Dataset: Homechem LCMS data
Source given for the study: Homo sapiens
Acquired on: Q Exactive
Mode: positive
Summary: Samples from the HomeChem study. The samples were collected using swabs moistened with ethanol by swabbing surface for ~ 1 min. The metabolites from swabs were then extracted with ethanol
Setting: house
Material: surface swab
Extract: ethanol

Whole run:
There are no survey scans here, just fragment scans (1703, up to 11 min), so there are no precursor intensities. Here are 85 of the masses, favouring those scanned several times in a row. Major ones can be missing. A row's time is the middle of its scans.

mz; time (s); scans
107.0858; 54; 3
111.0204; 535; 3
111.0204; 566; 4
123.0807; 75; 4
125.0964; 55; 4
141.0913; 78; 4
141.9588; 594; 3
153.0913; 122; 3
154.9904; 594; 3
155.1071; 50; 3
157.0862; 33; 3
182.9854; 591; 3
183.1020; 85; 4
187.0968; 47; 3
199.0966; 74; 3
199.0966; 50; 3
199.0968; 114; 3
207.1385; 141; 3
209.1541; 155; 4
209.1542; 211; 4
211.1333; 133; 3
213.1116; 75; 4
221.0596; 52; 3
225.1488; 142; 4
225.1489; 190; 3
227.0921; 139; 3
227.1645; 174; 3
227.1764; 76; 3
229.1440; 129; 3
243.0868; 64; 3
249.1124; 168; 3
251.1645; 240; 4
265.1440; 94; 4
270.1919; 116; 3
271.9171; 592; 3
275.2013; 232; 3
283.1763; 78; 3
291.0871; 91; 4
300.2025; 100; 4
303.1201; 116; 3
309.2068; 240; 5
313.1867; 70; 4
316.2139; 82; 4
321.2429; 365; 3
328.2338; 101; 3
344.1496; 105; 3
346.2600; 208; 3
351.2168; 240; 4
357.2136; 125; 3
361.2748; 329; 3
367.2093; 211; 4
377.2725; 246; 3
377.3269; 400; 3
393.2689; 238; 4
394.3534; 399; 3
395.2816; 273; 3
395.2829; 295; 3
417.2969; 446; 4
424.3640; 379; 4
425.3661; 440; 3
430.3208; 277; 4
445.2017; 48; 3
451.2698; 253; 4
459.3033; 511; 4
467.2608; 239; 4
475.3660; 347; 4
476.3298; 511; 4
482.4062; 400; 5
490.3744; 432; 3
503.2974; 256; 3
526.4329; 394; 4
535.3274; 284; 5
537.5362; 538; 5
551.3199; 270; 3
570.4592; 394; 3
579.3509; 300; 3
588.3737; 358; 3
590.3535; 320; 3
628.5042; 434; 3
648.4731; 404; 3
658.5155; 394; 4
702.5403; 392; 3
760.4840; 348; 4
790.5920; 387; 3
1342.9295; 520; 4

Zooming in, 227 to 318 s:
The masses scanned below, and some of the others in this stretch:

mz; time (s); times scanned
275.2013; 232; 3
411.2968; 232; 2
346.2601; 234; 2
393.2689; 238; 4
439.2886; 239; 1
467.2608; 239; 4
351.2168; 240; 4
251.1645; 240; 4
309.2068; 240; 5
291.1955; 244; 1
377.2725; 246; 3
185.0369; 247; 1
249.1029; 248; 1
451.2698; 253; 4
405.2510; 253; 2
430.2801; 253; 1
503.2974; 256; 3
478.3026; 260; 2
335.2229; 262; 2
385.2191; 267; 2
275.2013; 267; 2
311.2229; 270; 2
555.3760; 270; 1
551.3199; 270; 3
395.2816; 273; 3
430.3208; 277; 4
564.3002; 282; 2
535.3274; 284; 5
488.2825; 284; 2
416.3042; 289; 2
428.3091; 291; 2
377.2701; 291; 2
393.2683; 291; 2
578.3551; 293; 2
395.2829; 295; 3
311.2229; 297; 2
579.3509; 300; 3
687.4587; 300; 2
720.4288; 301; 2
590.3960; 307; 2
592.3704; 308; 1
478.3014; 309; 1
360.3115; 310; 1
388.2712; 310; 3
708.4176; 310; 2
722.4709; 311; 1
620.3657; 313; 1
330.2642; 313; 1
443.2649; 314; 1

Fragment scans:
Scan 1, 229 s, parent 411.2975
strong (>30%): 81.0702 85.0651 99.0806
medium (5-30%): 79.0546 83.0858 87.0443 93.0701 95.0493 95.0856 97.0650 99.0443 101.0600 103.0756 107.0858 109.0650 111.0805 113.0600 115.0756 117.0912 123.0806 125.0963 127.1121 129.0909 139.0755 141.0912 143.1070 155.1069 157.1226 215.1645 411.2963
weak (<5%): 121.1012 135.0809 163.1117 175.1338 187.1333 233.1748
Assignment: Ion formula probably C20H43O8+. This scan alone may not settle the call.
Assigned peaks: 79.0546 = C6H7+; 81.0702 = C6H9+; 83.0858 = C6H11+; 85.0651 = C5H9O+; 87.0443 = C4H7O2+; 93.0701 = C7H9+; 95.0493 = C6H7O+; 95.0856 = C7H11+; 97.0650 = C6H9O+; 99.0443 = C5H7O2+; 99.0806 = C6H11O+; 101.0600 = C5H9O2+; 103.0756 = C5H11O2+; 107.0858 = C8H11+; 109.0650 = C7H9O+; 111.0805 = C7H11O+; 113.0600 = C6H9O2+; 115.0756 = C6H11O2+; 117.0912 = C6H13O2+; 121.1012 = C9H13+; 123.0806 = C8H11O+; 125.0963 = C8H13O+; 127.1121 = C8H15O+; 129.0909 = C7H13O2+; 135.0809 = C9H11O+; 139.0755 = C8H11O2+; 141.0912 = C8H13O2+; 143.1070 = C8H15O2+; 155.1069 = C9H15O2+; 157.1226 = C9H17O2+; 163.1117 = C11H15O+; 175.1338 = C9H19O3+; 187.1333 = C10H19O3+; 215.1645 = C12H23O3+; 233.1748 = C12H25O4+; 411.2963 = C20H43O8+ precursor

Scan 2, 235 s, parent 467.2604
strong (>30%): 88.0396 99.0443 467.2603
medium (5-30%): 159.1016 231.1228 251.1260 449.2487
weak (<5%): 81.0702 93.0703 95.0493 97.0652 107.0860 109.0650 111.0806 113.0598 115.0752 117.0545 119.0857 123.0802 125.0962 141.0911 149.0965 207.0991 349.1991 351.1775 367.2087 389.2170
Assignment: Ion formula probably C23H40NaO8+. This scan alone may not settle the call.
Assigned peaks: 99.0443 = C5H7O2+; 115.0752 = C6H11O2+; 141.0911 = C8H13O2+; 159.1016 = C8H15O3+; 231.1228 = C11H19O5+; 251.1260 = C12H20NaO4+; 467.2603 = C23H40NaO8+ precursor

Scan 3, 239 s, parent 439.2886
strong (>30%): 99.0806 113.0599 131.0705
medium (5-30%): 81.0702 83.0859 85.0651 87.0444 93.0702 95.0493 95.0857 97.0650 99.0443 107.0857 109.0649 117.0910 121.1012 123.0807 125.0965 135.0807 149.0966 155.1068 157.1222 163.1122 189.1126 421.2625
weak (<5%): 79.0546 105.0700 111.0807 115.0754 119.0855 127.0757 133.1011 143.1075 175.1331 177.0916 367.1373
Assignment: Small ions: 163.1122 C11H15O+, 155.1068 C9H15O2+, 149.0966 C10H13O+, 135.0807 C9H11O+, 131.0705 C6H11O3+, 125.0965 C8H13O+, 123.0807 C8H11O+, 121.1012 C9H13+, 117.0910 C6H13O2+, 113.0599 C6H9O2+, 109.0649 C7H9O+, 107.0857 C8H11+, 99.0806 C6H11O+, 99.0443 C5H7O2+, 97.0650 C6H9O+, 95.0857 C7H11+, 95.0493 C6H7O+, 93.0702 C7H9+, 87.0444 C4H7O2+, 85.0651 C5H9O+, 83.0859 C6H11+, 81.0702 C6H9+. Ranked ion formulas (unconfirmed): C25H43O4S+ 0.47.

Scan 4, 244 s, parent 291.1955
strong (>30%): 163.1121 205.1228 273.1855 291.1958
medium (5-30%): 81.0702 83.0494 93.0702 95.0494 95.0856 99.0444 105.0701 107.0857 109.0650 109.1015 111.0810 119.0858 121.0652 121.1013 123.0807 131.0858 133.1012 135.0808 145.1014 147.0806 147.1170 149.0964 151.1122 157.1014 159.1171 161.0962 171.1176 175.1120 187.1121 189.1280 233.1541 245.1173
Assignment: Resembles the [M+H]+ spectrum of 1,7,7-Trimethyl-1,2,3,3a,5a,6,7,8-Octahydrocyclopenta[c]pentalene-4-Carboxylic Acid (CC1CCC2C(C(=O)O)=CC3CC(C)(C)CC132, m/z 235.1693); the precursor differs by +C3H4O. Ion C18H27O3+, neutral C18H26O3. Treat the relationship as a lead only.
Assigned peaks: 81.0702 = C6H9+; 93.0702 = C7H9+; 95.0856 = C7H11+; 99.0444 = C5H7O2+; 105.0701 = C8H9+; 107.0857 = C8H11+; 109.1015 = C8H13+; 111.0810 = C7H11O+; 119.0858 = C9H11+; 121.0652 = C8H9O+; 121.1013 = C9H13+; 123.0807 = C8H11O+; 131.0858 = C10H11+; 133.1012 = C10H13+; 135.0808 = C9H11O+; 145.1014 = C11H13+; 147.0806 = C10H11O+; 147.1170 = C11H15+; 149.0964 = C10H13O+; 151.1122 = C10H15O+; 157.1014 = C12H13+; 159.1171 = C12H15+; 161.0962 = C11H13O+; 163.1121 = C11H15O+; 171.1176 = C13H15+; 175.1120 = C12H15O+; 187.1121 = C13H15O+; 189.1280 = C13H17O+; 205.1228 = C13H17O2+ (C5H10O lost); 233.1541 = C15H21O2+ (C3H6O lost); 273.1855 = C18H25O2+ (H2O lost); 291.1958 = C18H27O3+ precursor

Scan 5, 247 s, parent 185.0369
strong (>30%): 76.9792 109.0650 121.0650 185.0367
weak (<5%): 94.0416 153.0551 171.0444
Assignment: Ion C9H10ClO2+, likely [M+H]+ of C9H9ClO2; structure open. Class: Organooxygen compounds.
Possible structures for C9H9ClO2 [M+H]+ (probability): 2-chloro-1-(4-methoxyphenyl)ethanone, COc1ccc(C(=O)CCl)cc1 0.47; 2-chloro-1-(3-methoxyphenyl)ethanone, COc1cccc(C(=O)CCl)c1 0.19; other 0.34
Assigned peaks: 76.9792 = C2H2ClO+; 109.0650 = C7H9O+ (C2HClO lost); 121.0650 = C8H9O+ (CHClO lost); 185.0367 = C9H10ClO2+ precursor

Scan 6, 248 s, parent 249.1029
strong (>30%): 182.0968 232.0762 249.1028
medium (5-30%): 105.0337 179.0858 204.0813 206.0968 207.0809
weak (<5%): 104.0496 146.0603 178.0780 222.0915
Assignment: Tentatively 2-cyano-3,3-diphenylprop-2-enamide, N#CC(C(N)=O)=C(c1ccccc1)c1ccccc1 (C16H12N2O, [M+H]+).
Possible structures for C16H12N2O [M+H]+ (probability): 2-cyano-3,3-diphenylprop-2-enamide, N#CC(C(N)=O)=C(c1ccccc1)c1ccccc1 0.52; 5-imino-3,4-diphenylpyrrol-2-one, N=C1NC(=O)C(c2ccccc2)=C1c1ccccc1 0.03; other 0.45
Assigned peaks: 105.0337 = C7H5O+; 179.0858 = C14H11+ (C2H2N2O lost); 182.0968 = C13H12N+ (C3HNO lost); 204.0813 = C15H10N+ (CH3NO lost); 206.0968 = C15H12N+ (HNCO lost); 207.0809 = C15H11O+ (CH2N2 lost); 232.0762 = C16H10NO+ (NH3 lost); 249.1028 = C16H13N2O+ precursor

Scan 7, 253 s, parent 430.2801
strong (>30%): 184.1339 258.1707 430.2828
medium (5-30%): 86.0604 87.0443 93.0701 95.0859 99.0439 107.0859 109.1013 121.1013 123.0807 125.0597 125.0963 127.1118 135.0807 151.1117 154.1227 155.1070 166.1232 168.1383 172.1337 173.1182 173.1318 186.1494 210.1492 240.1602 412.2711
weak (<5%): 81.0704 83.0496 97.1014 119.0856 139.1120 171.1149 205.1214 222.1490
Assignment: Best formula C22H39NO7 as [M+H]+; not identified further.
Assigned peaks: 81.0704 = C6H9+; 83.0496 = C5H7O+; 86.0604 = C4H8NO+; 87.0443 = C4H7O2+; 93.0701 = C7H9+; 95.0859 = C7H11+; 97.1014 = C7H13+; 99.0439 = C5H7O2+; 107.0859 = C8H11+; 109.1013 = C8H13+; 119.0856 = C9H11+; 121.1013 = C9H13+; 123.0807 = C8H11O+; 125.0597 = C7H9O2+; 125.0963 = C8H13O+; 127.1118 = C8H15O+; 135.0807 = C9H11O+; 139.1120 = C9H15O+; 151.1117 = C10H15O+; 154.1227 = C9H16NO+; 155.1070 = C9H15O2+; 166.1232 = C10H16NO+; 168.1383 = C10H18NO+; 172.1337 = C9H18NO2+; 173.1182 = C9H17O3+; 173.1318 = C13H17+; 184.1339 = C10H18NO2+; 186.1494 = C10H20NO2+; 210.1492 = C12H20NO2+; 222.1490 = C13H20NO2+; 240.1602 = C13H22NO3+; 258.1707 = C13H24NO4+; 412.2711 = C22H38NO6+ (H2O lost); 430.2828 = C22H40NO7+ precursor

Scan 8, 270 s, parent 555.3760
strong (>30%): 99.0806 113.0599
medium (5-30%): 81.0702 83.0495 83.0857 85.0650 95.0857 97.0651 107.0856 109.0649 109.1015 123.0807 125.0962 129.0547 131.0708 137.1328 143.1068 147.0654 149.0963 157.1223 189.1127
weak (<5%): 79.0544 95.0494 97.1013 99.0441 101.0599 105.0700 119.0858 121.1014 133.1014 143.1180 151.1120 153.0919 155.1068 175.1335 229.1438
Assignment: Small ions: 149.0963 C10H13O+, 143.1068 C8H15O2+, 137.1328 C10H17+, 131.0708 C6H11O3+, 129.0547 C6H9O3+, 125.0962 C8H13O+, 123.0807 C8H11O+, 113.0599 C6H9O2+, 109.1015 C8H13+, 109.0649 C7H9O+, 107.0856 C8H11+, 99.0806 C6H11O+, 97.0651 C6H9O+, 95.0857 C7H11+, 85.0650 C5H9O+, 83.0857 C6H11+, 83.0495 C5H7O+, 81.0702 C6H9+. Ranked ion formulas (unconfirmed): C27H55O11+ 0.47; C28H51N4O7+ 0.15.

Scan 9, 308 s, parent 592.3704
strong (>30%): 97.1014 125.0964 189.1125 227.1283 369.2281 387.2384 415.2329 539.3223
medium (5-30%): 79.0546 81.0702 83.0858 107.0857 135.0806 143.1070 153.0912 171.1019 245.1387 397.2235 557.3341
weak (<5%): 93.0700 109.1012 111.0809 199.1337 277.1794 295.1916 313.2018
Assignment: Ion C29H54NO11+, likely [M+NH4]+ of C29H50O11; structure open.
Assigned peaks: 79.0546 = C6H7+; 81.0702 = C6H9+; 83.0858 = C6H11+; 93.0700 = C7H9+; 97.1014 = C7H13+; 107.0857 = C8H11+; 125.0964 = C8H13O+; 135.0806 = C9H11O+; 143.1070 = C8H15O2+; 153.0912 = C9H13O2+; 171.1019 = C9H15O3+; 189.1125 = C9H17O4+; 227.1283 = C12H19O4+; 245.1387 = C12H21O5+; 277.1794 = C17H25O3+; 295.1916 = C17H27O4+; 369.2281 = C20H33O6+; 387.2384 = C20H35O7+; 415.2329 = C21H35O8+; 539.3223 = C29H47O9+ (2 H2O + NH3 lost); 557.3341 = C29H49O10+ (H2O + NH3 lost)

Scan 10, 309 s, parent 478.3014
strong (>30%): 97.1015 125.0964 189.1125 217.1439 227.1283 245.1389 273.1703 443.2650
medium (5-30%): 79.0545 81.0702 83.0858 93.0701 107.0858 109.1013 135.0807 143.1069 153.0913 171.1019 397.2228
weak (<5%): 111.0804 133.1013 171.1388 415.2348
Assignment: Ion C23H44NO9+, likely [M+NH4]+ of C23H40O9; structure open. Class: Glycerolipids.
Possible structures for C23H40O9 [M+NH4]+ (probability): CCOC(=O)CCCCCCCC(=O)OCC(O)COC(=O)CCCCCCCC(=O)O (in silico) 0.08; CCOC(=O)CCCCCCCC(=O)OCC(CO)OC(=O)CCCCCCCC(=O)O (in silico) 0.06; CCOC(=O)CCCCCCCC(=O)OC(CO)COC(=O)CCCCCCCC(=O)O (in silico) 0.03; other 0.83
Assigned peaks: 79.0545 = C6H7+; 81.0702 = C6H9+; 83.0858 = C6H11+; 93.0701 = C7H9+; 97.1015 = C7H13+; 107.0858 = C8H11+; 109.1013 = C8H13+; 125.0964 = C8H13O+; 135.0807 = C9H11O+; 143.1069 = C8H15O2+; 153.0913 = C9H13O2+; 171.1019 = C9H15O3+; 171.1388 = C10H19O2+; 189.1125 = C9H17O4+; 217.1439 = C11H21O4+; 227.1283 = C12H19O4+; 245.1389 = C12H21O5+; 273.1703 = C14H25O5+; 397.2228 = C21H33O7+; 443.2650 = C23H39O8+ (H2O + NH3 lost)

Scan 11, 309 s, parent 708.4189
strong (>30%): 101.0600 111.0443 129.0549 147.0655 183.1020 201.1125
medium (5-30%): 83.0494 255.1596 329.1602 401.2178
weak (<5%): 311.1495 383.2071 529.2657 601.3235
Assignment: Ion C34H62NO14+, likely [M+NH4]+ of C34H58O14; structure open.
Possible structures for C34H58O14 [M+NH4]+ (probability): O=C(CCCCC(=O)OCCCCOC(=O)CCCCC(=O)OCCCCOC(=O)CCCCC(=O)OCCCCO)OCCCCO (in silico) 0.14; other 0.86
Assigned peaks: 83.0494 = C5H7O+; 101.0600 = C5H9O2+; 111.0443 = C6H7O2+; 129.0549 = C6H9O3+; 147.0655 = C6H11O4+; 183.1020 = C10H15O3+; 201.1125 = C10H17O4+; 255.1596 = C14H23O4+; 329.1602 = C16H25O7+; 401.2178 = C20H33O8+

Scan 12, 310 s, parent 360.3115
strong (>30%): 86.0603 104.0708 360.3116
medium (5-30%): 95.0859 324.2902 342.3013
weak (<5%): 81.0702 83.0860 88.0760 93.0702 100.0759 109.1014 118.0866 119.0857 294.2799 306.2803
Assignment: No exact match. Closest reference: 3-hydroxytetradecanoyl GABA, CCCCCCCCCCCC(O)CC(=O)NCCCC(=O)O ([M+H]+ 330.2639), shifted by +30.0470 (+C2H6). Formula C20H41NO4, [M+H]+. The link is tentative.
Assigned peaks: 81.0702 = C6H9+; 83.0860 = C6H11+; 86.0603 = C4H8NO+; 93.0702 = C7H9+; 95.0859 = C7H11+; 104.0708 = C4H10NO2+; 109.1014 = C8H13+; 324.2902 = C20H38NO2+ (2 H2O lost); 342.3013 = C20H40NO3+ (H2O lost); 360.3116 = C20H42NO4+ precursor

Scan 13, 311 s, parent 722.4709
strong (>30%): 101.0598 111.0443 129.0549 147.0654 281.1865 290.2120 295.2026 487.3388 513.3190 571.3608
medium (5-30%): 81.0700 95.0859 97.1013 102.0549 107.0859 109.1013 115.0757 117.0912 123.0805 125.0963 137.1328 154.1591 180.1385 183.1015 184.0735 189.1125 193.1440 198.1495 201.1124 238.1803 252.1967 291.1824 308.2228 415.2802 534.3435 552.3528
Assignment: Small ions: 154.1591 C10H20N+, 137.1328 C10H17+, 129.0549 C6H9O3+, 125.0963 C8H13O+, 123.0805 C8H11O+, 117.0912 C6H13O2+, 115.0757 C6H11O2+, 111.0443 C6H7O2+, 109.1013 C8H13+, 107.0859 C8H11+, 102.0549 C4H8NO2+, 101.0598 C5H9O2+, 97.1013 C7H13+, 95.0859 C7H11+, 81.0700 C6H9+.

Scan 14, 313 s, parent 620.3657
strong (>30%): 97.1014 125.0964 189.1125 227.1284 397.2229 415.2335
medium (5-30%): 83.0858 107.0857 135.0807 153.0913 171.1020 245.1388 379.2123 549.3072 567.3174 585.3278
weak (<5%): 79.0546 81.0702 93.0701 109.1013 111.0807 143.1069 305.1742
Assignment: Ion formula probably C30H54NO12+.
Assigned peaks: 79.0546 = C6H7+; 83.0858 = C6H11+; 97.1014 = C7H13+; 107.0857 = C8H11+; 125.0964 = C8H13O+; 135.0807 = C9H11O+; 143.1069 = C8H15O2+; 153.0913 = C9H13O2+; 171.1020 = C9H15O3+; 189.1125 = C9H17O4+; 227.1284 = C12H19O4+; 245.1388 = C12H21O5+; 397.2229 = C21H33O7+; 415.2335 = C21H35O8+; 549.3072 = C30H45O9+; 567.3174 = C30H47O10+ (2 H2O + NH3 lost); 585.3278 = C30H49O11+ (H2O + NH3 lost)

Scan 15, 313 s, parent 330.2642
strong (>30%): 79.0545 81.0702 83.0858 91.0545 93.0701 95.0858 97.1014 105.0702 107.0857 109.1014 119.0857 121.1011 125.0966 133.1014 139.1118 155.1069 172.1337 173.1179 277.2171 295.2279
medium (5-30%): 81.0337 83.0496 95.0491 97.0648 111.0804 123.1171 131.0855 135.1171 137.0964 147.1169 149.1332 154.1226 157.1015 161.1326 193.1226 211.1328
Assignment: Composition C18H36NO4+; not identified further.
Assigned peaks: 79.0545 = C6H7+; 81.0337 = C5H5O+; 81.0702 = C6H9+; 83.0496 = C5H7O+; 83.0858 = C6H11+; 91.0545 = C7H7+; 93.0701 = C7H9+; 95.0491 = C6H7O+; 95.0858 = C7H11+; 97.0648 = C6H9O+; 97.1014 = C7H13+; 105.0702 = C8H9+; 107.0857 = C8H11+; 109.1014 = C8H13+; 111.0804 = C7H11O+; 119.0857 = C9H11+; 121.1011 = C9H13+; 123.1171 = C9H15+; 125.0966 = C8H13O+; 131.0855 = C10H11+; 133.1014 = C10H13+; 135.1171 = C10H15+; 137.0964 = C9H13O+; 139.1118 = C9H15O+; 147.1169 = C11H15+; 149.1332 = C11H17+; 154.1226 = C9H16NO+; 155.1069 = C9H15O2+; 157.1015 = C12H13+; 161.1326 = C12H17+; 172.1337 = C9H18NO2+; 173.1179 = C9H17O3+; 277.2171 = C18H29O2+ (2 H2O + NH3 lost); 295.2279 = C18H31O3+ (H2O + NH3 lost)

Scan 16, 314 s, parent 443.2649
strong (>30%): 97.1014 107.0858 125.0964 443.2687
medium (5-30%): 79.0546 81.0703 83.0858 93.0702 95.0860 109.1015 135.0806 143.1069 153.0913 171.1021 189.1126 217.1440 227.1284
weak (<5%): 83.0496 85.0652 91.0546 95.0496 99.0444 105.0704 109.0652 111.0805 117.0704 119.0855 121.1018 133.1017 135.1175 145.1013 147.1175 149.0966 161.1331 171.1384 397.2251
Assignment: Comes out with scan 10, and the two masses fit one molecule, C23H40O9, as [M+NH4]+ there and [M+H-H2O]+ here. So this ion is probably C23H39O8+.
Assigned peaks: 79.0546 = C6H7+; 81.0703 = C6H9+; 83.0858 = C6H11+; 93.0702 = C7H9+; 95.0860 = C7H11+; 97.1014 = C7H13+; 107.0858 = C8H11+; 109.1015 = C8H13+; 111.0805 = C7H11O+; 119.0855 = C9H11+; 125.0964 = C8H13O+; 135.0806 = C9H11O+; 143.1069 = C8H15O2+; 145.1013 = C11H13+; 153.0913 = C9H13O2+; 171.1021 = C9H15O3+; 171.1384 = C10H19O2+; 189.1126 = C9H17O4+; 217.1440 = C11H21O4+; 227.1284 = C12H19O4+; 443.2687 = C23H39O8+ precursor

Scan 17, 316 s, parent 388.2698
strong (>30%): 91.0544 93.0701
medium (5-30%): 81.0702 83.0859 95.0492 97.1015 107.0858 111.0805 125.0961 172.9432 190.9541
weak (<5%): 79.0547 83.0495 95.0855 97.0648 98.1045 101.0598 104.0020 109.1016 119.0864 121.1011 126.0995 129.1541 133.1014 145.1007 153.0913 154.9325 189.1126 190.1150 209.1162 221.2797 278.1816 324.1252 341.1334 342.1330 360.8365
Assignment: Composition C20H38NO6+; not identified further.
Assigned peaks: 81.0702 = C6H9+; 83.0495 = C5H7O+; 83.0859 = C6H11+; 91.0544 = C7H7+; 93.0701 = C7H9+; 95.0492 = C6H7O+; 97.1015 = C7H13+; 107.0858 = C8H11+; 109.1016 = C8H13+; 111.0805 = C7H11O+; 125.0961 = C8H13O+

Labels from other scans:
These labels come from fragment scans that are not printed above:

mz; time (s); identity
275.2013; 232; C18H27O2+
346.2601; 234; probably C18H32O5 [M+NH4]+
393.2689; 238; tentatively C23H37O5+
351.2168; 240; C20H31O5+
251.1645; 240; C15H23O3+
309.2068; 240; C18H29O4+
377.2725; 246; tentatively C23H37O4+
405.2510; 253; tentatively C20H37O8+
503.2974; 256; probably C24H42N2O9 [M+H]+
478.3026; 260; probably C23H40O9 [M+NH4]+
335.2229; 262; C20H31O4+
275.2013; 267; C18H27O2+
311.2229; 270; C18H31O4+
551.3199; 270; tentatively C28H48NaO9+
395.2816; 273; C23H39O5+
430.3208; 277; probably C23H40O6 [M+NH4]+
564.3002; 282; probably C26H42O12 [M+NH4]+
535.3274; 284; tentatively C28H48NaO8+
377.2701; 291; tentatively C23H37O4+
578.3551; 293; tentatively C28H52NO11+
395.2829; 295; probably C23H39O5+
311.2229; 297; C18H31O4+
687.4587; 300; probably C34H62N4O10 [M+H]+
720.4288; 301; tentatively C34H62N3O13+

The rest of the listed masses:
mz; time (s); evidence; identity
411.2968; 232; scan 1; tentatively C20H43O8+
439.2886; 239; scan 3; unknown
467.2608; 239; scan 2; tentatively C23H40NaO8+
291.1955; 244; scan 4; probably C18H26O3 [M+H]+
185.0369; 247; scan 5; probably C9H9ClO2 [M+H]+
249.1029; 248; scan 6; tentatively 2-cyano-3,3-diphenylprop-2-enamide, C16H12N2O [M+H]+
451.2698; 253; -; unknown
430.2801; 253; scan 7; probably C22H39NO7 [M+H]+
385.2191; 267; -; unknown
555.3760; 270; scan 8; unknown
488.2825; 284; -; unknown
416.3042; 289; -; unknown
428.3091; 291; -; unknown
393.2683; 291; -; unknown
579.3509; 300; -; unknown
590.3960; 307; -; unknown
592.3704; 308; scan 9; probably C29H50O11 [M+NH4]+
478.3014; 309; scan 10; probably C23H40O9 [M+NH4]+
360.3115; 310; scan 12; probably C20H41NO4 [M+H]+
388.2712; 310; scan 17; C20H38NO6+
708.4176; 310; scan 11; probably C34H58O14 [M+NH4]+
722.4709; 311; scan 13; unknown
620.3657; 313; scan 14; tentatively C30H54NO12+
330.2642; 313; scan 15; C18H36NO4+
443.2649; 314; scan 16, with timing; probably [M+H-H2O]+ of the molecule that gives 478.3014 (C23H40O9)

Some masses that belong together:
- At 309 s, 2 masses probably come from one molecule, C23H40O9: 478.3014 [M+NH4]+ and 443.2649 [M+H-H2O]+.